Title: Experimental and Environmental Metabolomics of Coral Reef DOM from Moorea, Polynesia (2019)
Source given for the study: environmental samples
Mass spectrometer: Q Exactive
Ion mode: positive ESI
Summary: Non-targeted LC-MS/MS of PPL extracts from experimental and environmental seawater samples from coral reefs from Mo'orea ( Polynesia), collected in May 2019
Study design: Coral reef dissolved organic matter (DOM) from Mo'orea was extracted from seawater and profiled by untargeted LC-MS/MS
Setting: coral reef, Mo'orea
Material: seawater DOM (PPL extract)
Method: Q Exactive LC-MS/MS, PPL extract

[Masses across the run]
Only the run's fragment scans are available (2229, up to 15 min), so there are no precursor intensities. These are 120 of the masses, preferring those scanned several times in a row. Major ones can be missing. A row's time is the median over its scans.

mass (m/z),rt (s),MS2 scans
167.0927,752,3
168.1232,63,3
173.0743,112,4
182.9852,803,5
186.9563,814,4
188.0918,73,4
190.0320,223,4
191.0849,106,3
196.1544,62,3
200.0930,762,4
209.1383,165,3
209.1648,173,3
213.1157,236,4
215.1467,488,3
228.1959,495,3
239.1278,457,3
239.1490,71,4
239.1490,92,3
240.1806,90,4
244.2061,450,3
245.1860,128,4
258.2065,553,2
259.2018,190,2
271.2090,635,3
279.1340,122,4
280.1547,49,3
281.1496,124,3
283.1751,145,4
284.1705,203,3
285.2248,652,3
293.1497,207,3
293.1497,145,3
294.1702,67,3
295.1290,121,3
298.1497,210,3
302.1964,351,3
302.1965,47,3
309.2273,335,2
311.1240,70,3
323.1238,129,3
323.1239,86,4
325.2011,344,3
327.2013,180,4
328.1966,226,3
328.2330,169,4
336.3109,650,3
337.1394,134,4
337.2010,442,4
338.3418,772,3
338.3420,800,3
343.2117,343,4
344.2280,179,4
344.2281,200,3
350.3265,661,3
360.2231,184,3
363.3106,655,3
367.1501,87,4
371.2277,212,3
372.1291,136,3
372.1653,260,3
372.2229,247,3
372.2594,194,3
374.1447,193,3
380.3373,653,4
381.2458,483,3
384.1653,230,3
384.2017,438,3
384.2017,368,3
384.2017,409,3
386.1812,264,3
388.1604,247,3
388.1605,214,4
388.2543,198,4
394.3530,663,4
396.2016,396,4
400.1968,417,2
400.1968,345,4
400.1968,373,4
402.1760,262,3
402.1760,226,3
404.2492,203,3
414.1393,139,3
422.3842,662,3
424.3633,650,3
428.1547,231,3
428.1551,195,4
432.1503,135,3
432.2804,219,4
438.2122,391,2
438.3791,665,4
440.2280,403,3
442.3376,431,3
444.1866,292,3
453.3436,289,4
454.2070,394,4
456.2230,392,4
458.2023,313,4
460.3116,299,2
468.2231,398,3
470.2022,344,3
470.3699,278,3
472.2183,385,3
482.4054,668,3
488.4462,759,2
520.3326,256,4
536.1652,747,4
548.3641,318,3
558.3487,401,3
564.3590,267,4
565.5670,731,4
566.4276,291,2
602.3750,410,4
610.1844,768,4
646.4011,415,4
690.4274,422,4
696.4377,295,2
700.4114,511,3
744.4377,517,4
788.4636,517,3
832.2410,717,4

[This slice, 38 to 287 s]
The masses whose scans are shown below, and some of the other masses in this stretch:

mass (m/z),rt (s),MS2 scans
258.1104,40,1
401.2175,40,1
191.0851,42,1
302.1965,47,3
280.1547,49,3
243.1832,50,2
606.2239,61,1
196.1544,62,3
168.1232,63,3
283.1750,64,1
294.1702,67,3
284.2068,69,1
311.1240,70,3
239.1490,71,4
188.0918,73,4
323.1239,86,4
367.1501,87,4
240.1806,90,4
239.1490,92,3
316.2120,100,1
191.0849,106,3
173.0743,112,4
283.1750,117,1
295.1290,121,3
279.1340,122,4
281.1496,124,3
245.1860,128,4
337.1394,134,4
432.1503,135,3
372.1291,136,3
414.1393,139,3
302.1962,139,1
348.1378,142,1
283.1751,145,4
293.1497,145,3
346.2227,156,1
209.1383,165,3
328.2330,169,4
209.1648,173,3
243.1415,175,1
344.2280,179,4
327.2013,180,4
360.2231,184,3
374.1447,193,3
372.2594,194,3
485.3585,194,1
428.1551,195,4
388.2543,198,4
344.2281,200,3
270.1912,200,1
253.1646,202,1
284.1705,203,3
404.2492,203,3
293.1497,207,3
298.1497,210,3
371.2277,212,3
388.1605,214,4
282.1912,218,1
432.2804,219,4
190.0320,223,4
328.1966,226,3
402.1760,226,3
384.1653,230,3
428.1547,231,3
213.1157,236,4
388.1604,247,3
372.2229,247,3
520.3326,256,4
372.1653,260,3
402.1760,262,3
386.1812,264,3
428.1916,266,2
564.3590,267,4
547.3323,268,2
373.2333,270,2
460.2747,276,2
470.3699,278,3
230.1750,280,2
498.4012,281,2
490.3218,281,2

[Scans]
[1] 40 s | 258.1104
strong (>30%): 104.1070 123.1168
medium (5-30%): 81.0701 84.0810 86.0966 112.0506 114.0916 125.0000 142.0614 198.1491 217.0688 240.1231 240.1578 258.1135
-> Ion formula probably C8H21NO6P+.
Annotated peaks:
  81.0701 C6H9+
  84.0810 C5H10N+
  86.0966 C5H12N+
  104.1070 C5H14NO+
  114.0916 C6H12NO+
  125.0000 C2H6O4P+

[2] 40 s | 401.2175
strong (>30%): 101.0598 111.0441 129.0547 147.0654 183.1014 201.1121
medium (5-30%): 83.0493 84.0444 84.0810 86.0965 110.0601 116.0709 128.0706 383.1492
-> The ion at 201.1121 would be the monomer if this is a proton-bound dimer. Small ions: 147.0654 C6H11O4+, 129.0547 C6H9O3+, 128.0706 C6H10NO2+, 116.0709 C5H10NO2+, 111.0441 C6H7O2+, 110.0601 C6H8NO+, 101.0598 C5H9O2+, 86.0965 C5H12N+, 84.0810 C5H10N+, 84.0444 C4H6NO+, 83.0493 C5H7O+. Commonly read as 86.0965 (leucine or isoleucine immonium), though other structures fit.

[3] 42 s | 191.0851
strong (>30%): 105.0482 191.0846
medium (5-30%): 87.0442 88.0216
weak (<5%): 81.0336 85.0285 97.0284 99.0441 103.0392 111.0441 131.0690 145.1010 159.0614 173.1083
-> C7H15N2O2S+; most likely C7H14N2O2S as [M+H]+. No structure assigned.
Annotated peaks:
  87.0442 C4H7O2+
  88.0216 C3H6NS+
  99.0441 C5H7O2+
  105.0482 C3H9N2S+
  191.0846 C7H15N2O2S+ (precursor)

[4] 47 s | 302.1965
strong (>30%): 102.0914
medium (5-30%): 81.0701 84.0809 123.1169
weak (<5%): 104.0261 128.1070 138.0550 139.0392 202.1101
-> Ranked ion formulas (unconfirmed): C15H28NO5+, score 0.81. If right, neutral C15H27NO5, [M+H]+. Under C15H28NO5+: assigned product ions: 123.1169 C9H15+, 102.0914 C5H12NO+, 84.0809 C5H10N+, 81.0701 C6H9+.

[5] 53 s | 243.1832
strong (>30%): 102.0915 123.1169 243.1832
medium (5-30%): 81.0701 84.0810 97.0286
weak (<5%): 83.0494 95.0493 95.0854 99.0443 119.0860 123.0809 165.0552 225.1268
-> Small ions: 123.1169 C9H15+, 102.0915 C5H12NO+, 84.0810 C5H10N+, 81.0701 C6H9+.

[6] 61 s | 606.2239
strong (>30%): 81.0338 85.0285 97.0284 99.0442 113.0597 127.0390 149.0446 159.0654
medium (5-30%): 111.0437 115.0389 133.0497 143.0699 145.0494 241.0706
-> C22H40NO18+; most likely C22H36O18 as [M+NH4]+. No structure assigned.
Annotated peaks:
  81.0338 C5H5O+
  85.0285 C4H5O2+
  97.0284 C5H5O2+
  99.0442 C5H7O2+
  111.0437 C6H7O2+
  113.0597 C6H9O2+
  115.0389 C5H7O3+
  127.0390 C6H7O3+
  133.0497 C5H9O4+
  143.0699 C7H11O3+
  145.0494 C6H9O4+
  149.0446 C5H9O5+
  159.0654 C7H11O4+
  241.0706 C11H13O6+

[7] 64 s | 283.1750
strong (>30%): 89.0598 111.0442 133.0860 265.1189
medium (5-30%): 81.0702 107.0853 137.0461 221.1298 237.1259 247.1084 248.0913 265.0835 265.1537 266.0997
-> Small ions: 137.0461 C5H5N4O+, 133.0860 C6H13O3+, 89.0598 C4H9O2+, 81.0702 C6H9+. Commonly read as 133.0860 (polyethylene glycol unit), 89.0598 (polyethylene glycol unit), though other structures fit.

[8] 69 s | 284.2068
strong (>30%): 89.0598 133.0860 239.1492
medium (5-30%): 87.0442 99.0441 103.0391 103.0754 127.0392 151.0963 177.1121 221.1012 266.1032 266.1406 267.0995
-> C12H30NO6+; most likely C12H26O6 as [M+NH4]+. No structure assigned.
Annotated peaks:
  87.0442 C4H7O2+
  89.0598 C4H9O2+
  99.0441 C5H7O2+
  103.0391 C4H7O3+
  103.0754 C5H11O2+
  127.0392 C6H7O3+
  133.0860 C6H13O3+
  151.0963 C6H15O4+
  239.1492 C10H23O6+
Candidates for C12H26O6 [M+NH4]+, with the chance of each:
  3,6,9,12,15-Pentaoxaheptadecan-1-ol, CCOCCOCCOCCOCCOCCO: 0.41
  something else: 0.59

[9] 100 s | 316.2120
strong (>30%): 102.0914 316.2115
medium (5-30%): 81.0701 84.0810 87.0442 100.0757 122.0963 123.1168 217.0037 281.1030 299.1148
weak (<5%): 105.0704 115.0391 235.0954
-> C16H30NO5+; most likely C16H29NO5 as [M+H]+. No structure assigned.
Annotated peaks:
  81.0701 C6H9+
  84.0810 C5H10N+
  87.0442 C4H7O2+
  100.0757 C5H10NO+
  102.0914 C5H12NO+
  105.0704 C8H9+
  115.0391 C5H7O3+
  122.0963 C8H12N+
  123.1168 C9H15+
  316.2115 C16H30NO5+ (precursor)

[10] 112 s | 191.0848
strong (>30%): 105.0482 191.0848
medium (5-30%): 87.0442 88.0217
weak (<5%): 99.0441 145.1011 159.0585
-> C7H15N2O2S+; most likely C7H14N2O2S as [M+H]+. No structure assigned.
Annotated peaks:
  87.0442 C4H7O2+
  88.0217 C3H6NS+
  105.0482 C3H9N2S+
  159.0585 C6H11N2OS+
  191.0848 C7H15N2O2S+ (precursor)

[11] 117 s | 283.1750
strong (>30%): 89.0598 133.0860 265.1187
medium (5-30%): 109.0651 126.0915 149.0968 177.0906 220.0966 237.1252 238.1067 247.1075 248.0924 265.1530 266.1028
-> Small ions: 133.0860 C6H13O3+, 126.0915 C7H12NO+, 89.0598 C4H9O2+. Commonly read as 133.0860 (polyethylene glycol unit), 89.0598 (polyethylene glycol unit), though other structures fit.

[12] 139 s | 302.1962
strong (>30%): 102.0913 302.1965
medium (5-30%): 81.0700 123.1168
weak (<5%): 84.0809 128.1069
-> Tentatively CC1(C)CC(OC(=O)CCC(=O)O)CC(C)(C)N1CCO or a related isomer (C15H27NO5, [M+H]+).
Annotated peaks:
  81.0700 C6H9+
  84.0809 C5H10N+
  102.0913 C5H12NO+
  123.1168 C9H15+
  302.1965 C15H28NO5+ (precursor)
Candidates for C15H27NO5 [M+H]+, with the chance of each:
  CC1(C)CC(OC(=O)CCC(=O)O)CC(C)(C)N1CCO: 0.38
  CC1(C)CC(O)CC(C)(C)N1CCOC(=O)CCC(=O)O: 0.05
  CCON1C(C)(C)CC(OC(=O)CCC(=O)O)CC1(C)C: 0.04
  CC(O)N1C(C)(C)CC(OC(=O)CCC(=O)O)CC1(C)C: 0.03
  something else: 0.50

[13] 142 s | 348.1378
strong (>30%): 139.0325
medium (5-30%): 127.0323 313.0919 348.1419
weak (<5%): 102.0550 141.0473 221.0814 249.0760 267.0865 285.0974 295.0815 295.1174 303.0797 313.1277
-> Ranked ion formulas (unconfirmed): C17H22N3O3S+, score 0.26.

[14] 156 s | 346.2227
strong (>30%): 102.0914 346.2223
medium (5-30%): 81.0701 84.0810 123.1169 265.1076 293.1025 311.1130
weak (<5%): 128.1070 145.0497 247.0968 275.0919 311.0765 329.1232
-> C17H32NO6+; most likely C17H31NO6 as [M+H]+. No structure assigned.
Annotated peaks:
  81.0701 C6H9+
  84.0810 C5H10N+
  102.0914 C5H12NO+
  123.1169 C9H15+
  145.0497 C6H9O4+
  346.2223 C17H32NO6+ (precursor)

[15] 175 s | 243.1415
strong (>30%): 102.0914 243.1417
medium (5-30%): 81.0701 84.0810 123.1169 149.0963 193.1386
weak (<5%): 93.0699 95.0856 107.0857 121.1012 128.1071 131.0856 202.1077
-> Small ions: 123.1169 C9H15+, 102.0914 C5H12NO+, 84.0810 C5H10N+, 81.0701 C6H9+.

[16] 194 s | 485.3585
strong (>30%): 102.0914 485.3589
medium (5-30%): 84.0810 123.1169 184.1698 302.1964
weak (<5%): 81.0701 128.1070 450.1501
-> Tentatively CC1(C)CC(OC(=O)CCC(=O)OC2CC(C)(C)N(CCO)C(C)(C)C2)CC(C)(C)N1CCO (C26H48N2O6, [M+H]+).
Annotated peaks:
  84.0810 C5H10N+
  102.0914 C5H12NO+
  123.1169 C9H15+
  128.1070 C7H14NO+
  184.1698 C11H22NO+
  302.1964 C15H28NO5+
  485.3589 C26H49N2O6+ (precursor)
Candidates for C26H48N2O6 [M+H]+, with the chance of each:
  CC1(C)CC(OC(=O)CCC(=O)OC2CC(C)(C)N(CCO)C(C)(C)C2)CC(C)(C)N1CCO: 0.58
  CCON1C(C)(C)CC(OC(=O)CCC(=O)OC2CC(C)(C)N(OCC)C(C)(C)C2)CC1(C)C: 0.04
  something else: 0.38

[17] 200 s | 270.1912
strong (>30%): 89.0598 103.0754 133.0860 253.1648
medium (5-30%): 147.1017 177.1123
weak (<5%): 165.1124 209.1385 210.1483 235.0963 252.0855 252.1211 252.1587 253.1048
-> [M+NH4]+ of C11H24O6: 2,5,8,11,14-Pentaoxahexadecan-16-ol, COCCOCCOCCOCCOCCO. Class: Organooxygen compounds.
Annotated peaks:
  89.0598 C4H9O2+
  103.0754 C5H11O2+
  133.0860 C6H13O3+
  147.1017 C7H15O3+
  177.1123 C8H17O4+
  209.1385 C9H21O5+
  253.1648 C11H25O6+
Candidates for C11H24O6 [M+NH4]+, with the chance of each:
  2,5,8,11,14-Pentaoxahexadecan-16-ol, COCCOCCOCCOCCOCCO: 0.95
  something else: 0.05

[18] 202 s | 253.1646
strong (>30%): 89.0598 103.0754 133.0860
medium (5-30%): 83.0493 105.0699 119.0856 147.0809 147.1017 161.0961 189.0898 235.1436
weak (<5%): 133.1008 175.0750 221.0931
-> Comes out with scan 17, and together they fit one molecule, C11H24O6, as [M+NH4]+ there and [M+H]+ here. Tentatively 2,5,8,11,14-Pentaoxahexadecan-16-ol, COCCOCCOCCOCCOCCO or a related isomer (C11H24O6, [M+H]+).
Annotated peaks:
  83.0493 C5H7O+
  89.0598 C4H9O2+
  103.0754 C5H11O2+
  105.0699 C8H9+
  119.0856 C9H11+
  133.0860 C6H13O3+
  133.1008 C10H13+
  147.1017 C7H15O3+
Candidates for C11H24O6 [M+H]+, with the chance of each:
  2,5,8,11,14-Pentaoxahexadecan-16-ol, COCCOCCOCCOCCOCCO: 0.21
  something else: 0.79

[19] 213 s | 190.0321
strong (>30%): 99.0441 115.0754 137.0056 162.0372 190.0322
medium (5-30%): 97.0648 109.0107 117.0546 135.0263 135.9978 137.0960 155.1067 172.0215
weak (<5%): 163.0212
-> Ion formula probably C10H8NOS+.
Annotated peaks:
  109.0107 C6H5S+
  135.0263 C8H7S+
  137.0056 C7H5OS+
  162.0372 C9H8NS+
  163.0212 C9H7OS+
  172.0215 C10H6NS+
  190.0322 C10H8NOS+ (precursor)

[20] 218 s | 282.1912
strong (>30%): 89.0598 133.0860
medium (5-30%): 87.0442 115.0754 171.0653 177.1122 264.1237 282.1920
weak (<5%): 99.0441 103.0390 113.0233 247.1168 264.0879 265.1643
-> [M+NH4]+ of C12H24O6, probably 18-Crown-6, C1COCCOCCOCCOCCOCCO1.
Annotated peaks:
  87.0442 C4H7O2+
  89.0598 C4H9O2+
  113.0233 C5H5O3+
  115.0754 C6H11O2+
  133.0860 C6H13O3+
  177.1122 C8H17O4+
  282.1920 C12H28NO6+ (precursor)
Candidates for C12H24O6 [M+NH4]+, with the chance of each:
  18-Crown-6, C1COCCOCCOCCOCCOCCO1: 0.76
  something else: 0.24

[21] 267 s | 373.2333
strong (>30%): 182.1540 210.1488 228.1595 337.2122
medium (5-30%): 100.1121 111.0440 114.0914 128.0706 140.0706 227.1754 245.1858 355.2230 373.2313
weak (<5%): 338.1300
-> Tentatively O=C(O)CCCCC(=O)NCCCCCCNC(=O)CCCCC(=O)O or a related isomer (C18H32N2O6, [M+H]+).
Annotated peaks:
  100.1121 C6H14N+
  111.0440 C6H7O2+
  114.0914 C6H12NO+
  128.0706 C6H10NO2+
  140.0706 C7H10NO2+
  182.1540 C11H20NO+
  210.1488 C12H20NO2+
  227.1754 C12H23N2O2+
  228.1595 C12H22NO3+
  245.1858 C12H25N2O3+
  337.2122 C18H29N2O4+
  355.2230 C18H31N2O5+
  373.2313 C18H33N2O6+ (precursor)
Candidates for C18H32N2O6 [M+H]+, with the chance of each:
  O=C(O)CCCCC(=O)NCCCCCCNC(=O)CCCCC(=O)O: 0.25
  something else: 0.75

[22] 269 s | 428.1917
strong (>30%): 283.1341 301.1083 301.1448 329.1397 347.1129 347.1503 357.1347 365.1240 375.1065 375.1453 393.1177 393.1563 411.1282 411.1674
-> C20H30NO9+; most likely C20H26O9 as [M+NH4]+. No structure assigned.

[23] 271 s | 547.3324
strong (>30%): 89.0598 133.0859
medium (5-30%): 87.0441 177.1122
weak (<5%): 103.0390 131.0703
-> [M+H]+ of C24H50O13, probably dodecaethylene glycol, OCCOCCOCCOCCOCCOCCOCCOCCOCCOCCOCCOCCO.
Annotated peaks:
  87.0441 C4H7O2+
  89.0598 C4H9O2+
  103.0390 C4H7O3+
  133.0859 C6H13O3+
  177.1122 C8H17O4+
Candidates for C24H50O13 [M+H]+, with the chance of each:
  dodecaethylene glycol, OCCOCCOCCOCCOCCOCCOCCOCCOCCOCCOCCOCCO: 0.84
  something else: 0.16

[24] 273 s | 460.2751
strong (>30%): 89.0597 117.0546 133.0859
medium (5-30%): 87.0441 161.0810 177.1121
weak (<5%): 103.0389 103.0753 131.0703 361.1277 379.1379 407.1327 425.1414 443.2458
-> [M+NH4]+ of C19H38O11, probably COC(=O)COCCOCCOCCOCCOCCOCCOCCOCCO.
Annotated peaks:
  87.0441 C4H7O2+
  89.0597 C4H9O2+
  103.0389 C4H7O3+
  117.0546 C5H9O3+
  133.0859 C6H13O3+
  161.0810 C7H13O4+
  177.1121 C8H17O4+
Candidates for C19H38O11 [M+NH4]+, with the chance of each:
  COC(=O)COCCOCCOCCOCCOCCOCCOCCOCCO: 0.72
  O=C(O)CCOCCOCCOCCOCCOCCOCCOCCOCCO: 0.05
  something else: 0.23

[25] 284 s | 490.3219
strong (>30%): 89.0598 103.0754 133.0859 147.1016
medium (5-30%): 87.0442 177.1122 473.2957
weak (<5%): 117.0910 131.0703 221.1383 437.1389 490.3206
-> [M+NH4]+ of C21H44O11, probably COCCOCCOCCOCCOCCOCCOCCOCCOCCOCCO.
Annotated peaks:
  87.0442 C4H7O2+
  89.0598 C4H9O2+
  103.0754 C5H11O2+
  133.0859 C6H13O3+
  147.1016 C7H15O3+
  177.1122 C8H17O4+
  473.2957 C21H45O11+
  490.3206 C21H48NO11+ (precursor)
Candidates for C21H44O11 [M+NH4]+, with the chance of each:
  COCCOCCOCCOCCOCCOCCOCCOCCOCCOCCO: 0.75
  something else: 0.25

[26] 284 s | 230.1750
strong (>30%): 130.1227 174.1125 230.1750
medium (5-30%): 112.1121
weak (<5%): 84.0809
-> [M+H]+ of C12H23NO3, probably Icaridin, CCC(C)OC(=O)N1CCCCC1CCO.
Annotated peaks:
  112.1121 C7H14N+
  130.1227 C7H16NO+
  174.1125 C8H16NO3+
  230.1750 C12H24NO3+ (precursor)
Candidates for C12H23NO3 [M+H]+, with the chance of each:
  Icaridin, CCC(C)OC(=O)N1CCCCC1CCO: 0.81
  something else: 0.19

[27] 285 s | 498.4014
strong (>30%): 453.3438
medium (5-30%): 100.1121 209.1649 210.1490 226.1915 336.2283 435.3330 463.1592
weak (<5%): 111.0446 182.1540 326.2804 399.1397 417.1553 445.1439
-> Ion formula probably C25H56NO8+. The call may need more than this one scan.
Annotated peaks:
  182.1540 C11H20NO+
  210.1490 C12H20NO2+
  435.3330 C23H47O7+
  453.3438 C23H49O8+
Candidates for C25H52O8 [M+NH4]+, with the chance of each:
  CCCCCCCCCCCOCCOCCOCCOCCOCCOCCOCCO: 0.29
  something else: 0.71

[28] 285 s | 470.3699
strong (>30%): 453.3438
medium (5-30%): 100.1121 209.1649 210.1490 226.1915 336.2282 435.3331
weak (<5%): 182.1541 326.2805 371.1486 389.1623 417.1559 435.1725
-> Tentatively O=C1CCCCC(=O)NCCCCCCNC(=O)CCCCC(=O)NCCCCCCN1 (C24H44N4O4, [M+NH4]+). Class: Lactams.
Annotated peaks:
  100.1121 C6H14N+
  182.1541 C11H20NO+
  209.1649 C12H21N2O+
  210.1490 C12H20NO2+
  226.1915 C12H24N3O+
  435.3331 C24H43N4O3+
  453.3438 C24H45N4O4+
Candidates for C24H44N4O4 [M+NH4]+, with the chance of each:
  O=C1CCCCC(=O)NCCCCCCNC(=O)CCCCC(=O)NCCCCCCN1: 0.67
  something else: 0.33

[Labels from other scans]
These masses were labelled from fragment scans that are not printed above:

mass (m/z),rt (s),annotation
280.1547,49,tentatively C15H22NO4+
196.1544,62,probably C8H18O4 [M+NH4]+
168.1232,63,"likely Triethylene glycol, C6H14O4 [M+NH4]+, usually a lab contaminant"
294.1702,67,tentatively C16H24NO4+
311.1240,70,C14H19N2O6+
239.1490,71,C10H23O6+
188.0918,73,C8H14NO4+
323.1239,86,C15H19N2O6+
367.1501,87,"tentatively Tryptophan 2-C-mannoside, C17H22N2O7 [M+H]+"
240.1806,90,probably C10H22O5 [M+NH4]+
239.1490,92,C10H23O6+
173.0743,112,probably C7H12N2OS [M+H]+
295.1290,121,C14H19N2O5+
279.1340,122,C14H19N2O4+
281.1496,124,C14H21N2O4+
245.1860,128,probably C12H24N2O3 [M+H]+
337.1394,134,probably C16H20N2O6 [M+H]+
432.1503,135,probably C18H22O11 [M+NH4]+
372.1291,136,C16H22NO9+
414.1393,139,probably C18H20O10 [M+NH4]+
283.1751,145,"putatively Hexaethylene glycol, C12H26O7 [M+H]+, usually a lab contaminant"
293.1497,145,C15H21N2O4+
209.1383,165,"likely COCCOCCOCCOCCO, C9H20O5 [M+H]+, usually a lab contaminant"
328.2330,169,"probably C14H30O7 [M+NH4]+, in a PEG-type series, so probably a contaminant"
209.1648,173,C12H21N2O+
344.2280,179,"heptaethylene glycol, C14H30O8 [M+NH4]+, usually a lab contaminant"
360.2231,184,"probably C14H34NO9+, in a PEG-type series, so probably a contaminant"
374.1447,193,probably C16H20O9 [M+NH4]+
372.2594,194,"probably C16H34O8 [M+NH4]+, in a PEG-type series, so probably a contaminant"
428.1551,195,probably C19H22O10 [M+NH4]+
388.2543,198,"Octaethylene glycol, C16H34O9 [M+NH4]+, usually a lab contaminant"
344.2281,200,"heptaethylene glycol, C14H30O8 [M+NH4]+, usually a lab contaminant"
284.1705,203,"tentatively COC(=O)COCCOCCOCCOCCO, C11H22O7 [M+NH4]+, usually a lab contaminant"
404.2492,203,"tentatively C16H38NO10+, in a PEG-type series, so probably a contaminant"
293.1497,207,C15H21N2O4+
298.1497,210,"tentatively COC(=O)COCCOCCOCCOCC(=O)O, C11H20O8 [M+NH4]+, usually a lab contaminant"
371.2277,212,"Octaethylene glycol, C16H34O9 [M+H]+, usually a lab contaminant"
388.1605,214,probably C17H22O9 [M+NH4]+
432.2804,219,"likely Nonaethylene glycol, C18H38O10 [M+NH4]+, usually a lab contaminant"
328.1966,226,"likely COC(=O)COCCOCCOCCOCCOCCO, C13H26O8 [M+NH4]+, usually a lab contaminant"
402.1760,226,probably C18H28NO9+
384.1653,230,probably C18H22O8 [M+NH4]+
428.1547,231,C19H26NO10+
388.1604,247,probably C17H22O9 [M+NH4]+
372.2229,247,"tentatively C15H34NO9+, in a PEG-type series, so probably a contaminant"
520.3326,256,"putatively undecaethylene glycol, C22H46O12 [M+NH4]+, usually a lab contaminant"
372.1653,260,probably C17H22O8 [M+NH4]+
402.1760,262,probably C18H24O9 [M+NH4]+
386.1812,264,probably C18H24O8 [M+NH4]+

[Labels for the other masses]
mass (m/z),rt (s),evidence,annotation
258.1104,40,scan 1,tentatively C8H21NO6P+
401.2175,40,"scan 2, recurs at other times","unassigned (perhaps background, or a peak's tail)"
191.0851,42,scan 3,probably C7H14N2O2S [M+H]+
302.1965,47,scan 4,unassigned
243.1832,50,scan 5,unassigned
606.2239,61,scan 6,probably C22H36O18 [M+NH4]+
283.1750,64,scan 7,unassigned
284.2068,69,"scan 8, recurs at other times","probably C12H26O6 [M+NH4]+ (perhaps background, or a peak's tail)"
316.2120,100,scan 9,probably C16H29NO5 [M+H]+
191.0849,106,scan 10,probably C7H14N2O2S [M+H]+
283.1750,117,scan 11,unassigned
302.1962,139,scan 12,"tentatively CC1(C)CC(OC(=O)CCC(=O)O)CC(C)(C)N1CCO or an isomer, C15H27NO5 [M+H]+, usually a lab contaminant"
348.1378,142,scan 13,unassigned
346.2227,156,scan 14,probably C17H31NO6 [M+H]+
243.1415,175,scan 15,unassigned
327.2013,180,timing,"probably [M+H]+ of the molecule that gives 344.2280 (heptaethylene glycol), usually a lab contaminant"
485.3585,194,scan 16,"tentatively CC1(C)CC(OC(=O)CCC(=O)OC2CC(C)(C)N(CCO)C(C)(C)C2)CC(C)(C)N1CCO, C26H48N2O6 [M+H]+, usually a lab contaminant"
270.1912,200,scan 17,"2,5,8,11,14-Pentaoxahexadecan-16-ol, C11H24O6 [M+NH4]+, usually a lab contaminant"
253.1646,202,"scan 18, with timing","probably [M+H]+ of the molecule that gives 270.1912 (2,5,8,11,14-Pentaoxahexadecan-16-ol), usually a lab contaminant"
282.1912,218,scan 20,"likely 18-Crown-6, C12H24O6 [M+NH4]+, usually a lab contaminant"
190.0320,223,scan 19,tentatively C10H8NOS+
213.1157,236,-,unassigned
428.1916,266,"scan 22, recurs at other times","probably C20H26O9 [M+NH4]+ (perhaps background, or a peak's tail)"
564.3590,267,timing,"probably [M+NH4]+ of the molecule that gives 547.3323 (likely dodecaethylene glycol), usually a lab contaminant"
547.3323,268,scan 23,"likely dodecaethylene glycol, C24H50O13 [M+H]+, usually a lab contaminant"
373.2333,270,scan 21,"tentatively O=C(O)CCCCC(=O)NCCCCCCNC(=O)CCCCC(=O)O or an isomer, C18H32N2O6 [M+H]+, usually a lab contaminant"
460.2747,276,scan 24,"likely COC(=O)COCCOCCOCCOCCOCCOCCOCCOCCO, C19H38O11 [M+NH4]+, usually a lab contaminant"
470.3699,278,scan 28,"tentatively O=C1CCCCC(=O)NCCCCCCNC(=O)CCCCC(=O)NCCCCCCN1, C24H44N4O4 [M+NH4]+, usually a lab contaminant"
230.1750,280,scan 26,"likely Icaridin, C12H23NO3 [M+H]+"
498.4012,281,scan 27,tentatively C25H56NO8+
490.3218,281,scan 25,"likely COCCOCCOCCOCCOCCOCCOCCOCCOCCOCCO, C21H44O11 [M+NH4]+, usually a lab contaminant"

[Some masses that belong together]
- At 179 s, 2 masses probably come from one molecule, heptaethylene glycol (C14H30O8), usually a lab contaminant: 344.2280 [M+NH4]+ and 327.2013 [M+H]+.
- At 200 s, 2 masses probably come from one molecule, 2,5,8,11,14-Pentaoxahexadecan-16-ol (C11H24O6), usually a lab contaminant: 270.1912 [M+NH4]+ and 253.1646 [M+H]+.
- At 268 s, 2 masses probably come from one molecule, likely dodecaethylene glycol (C24H50O13), usually a lab contaminant: 547.3323 [M+H]+ and 564.3590 [M+NH4]+.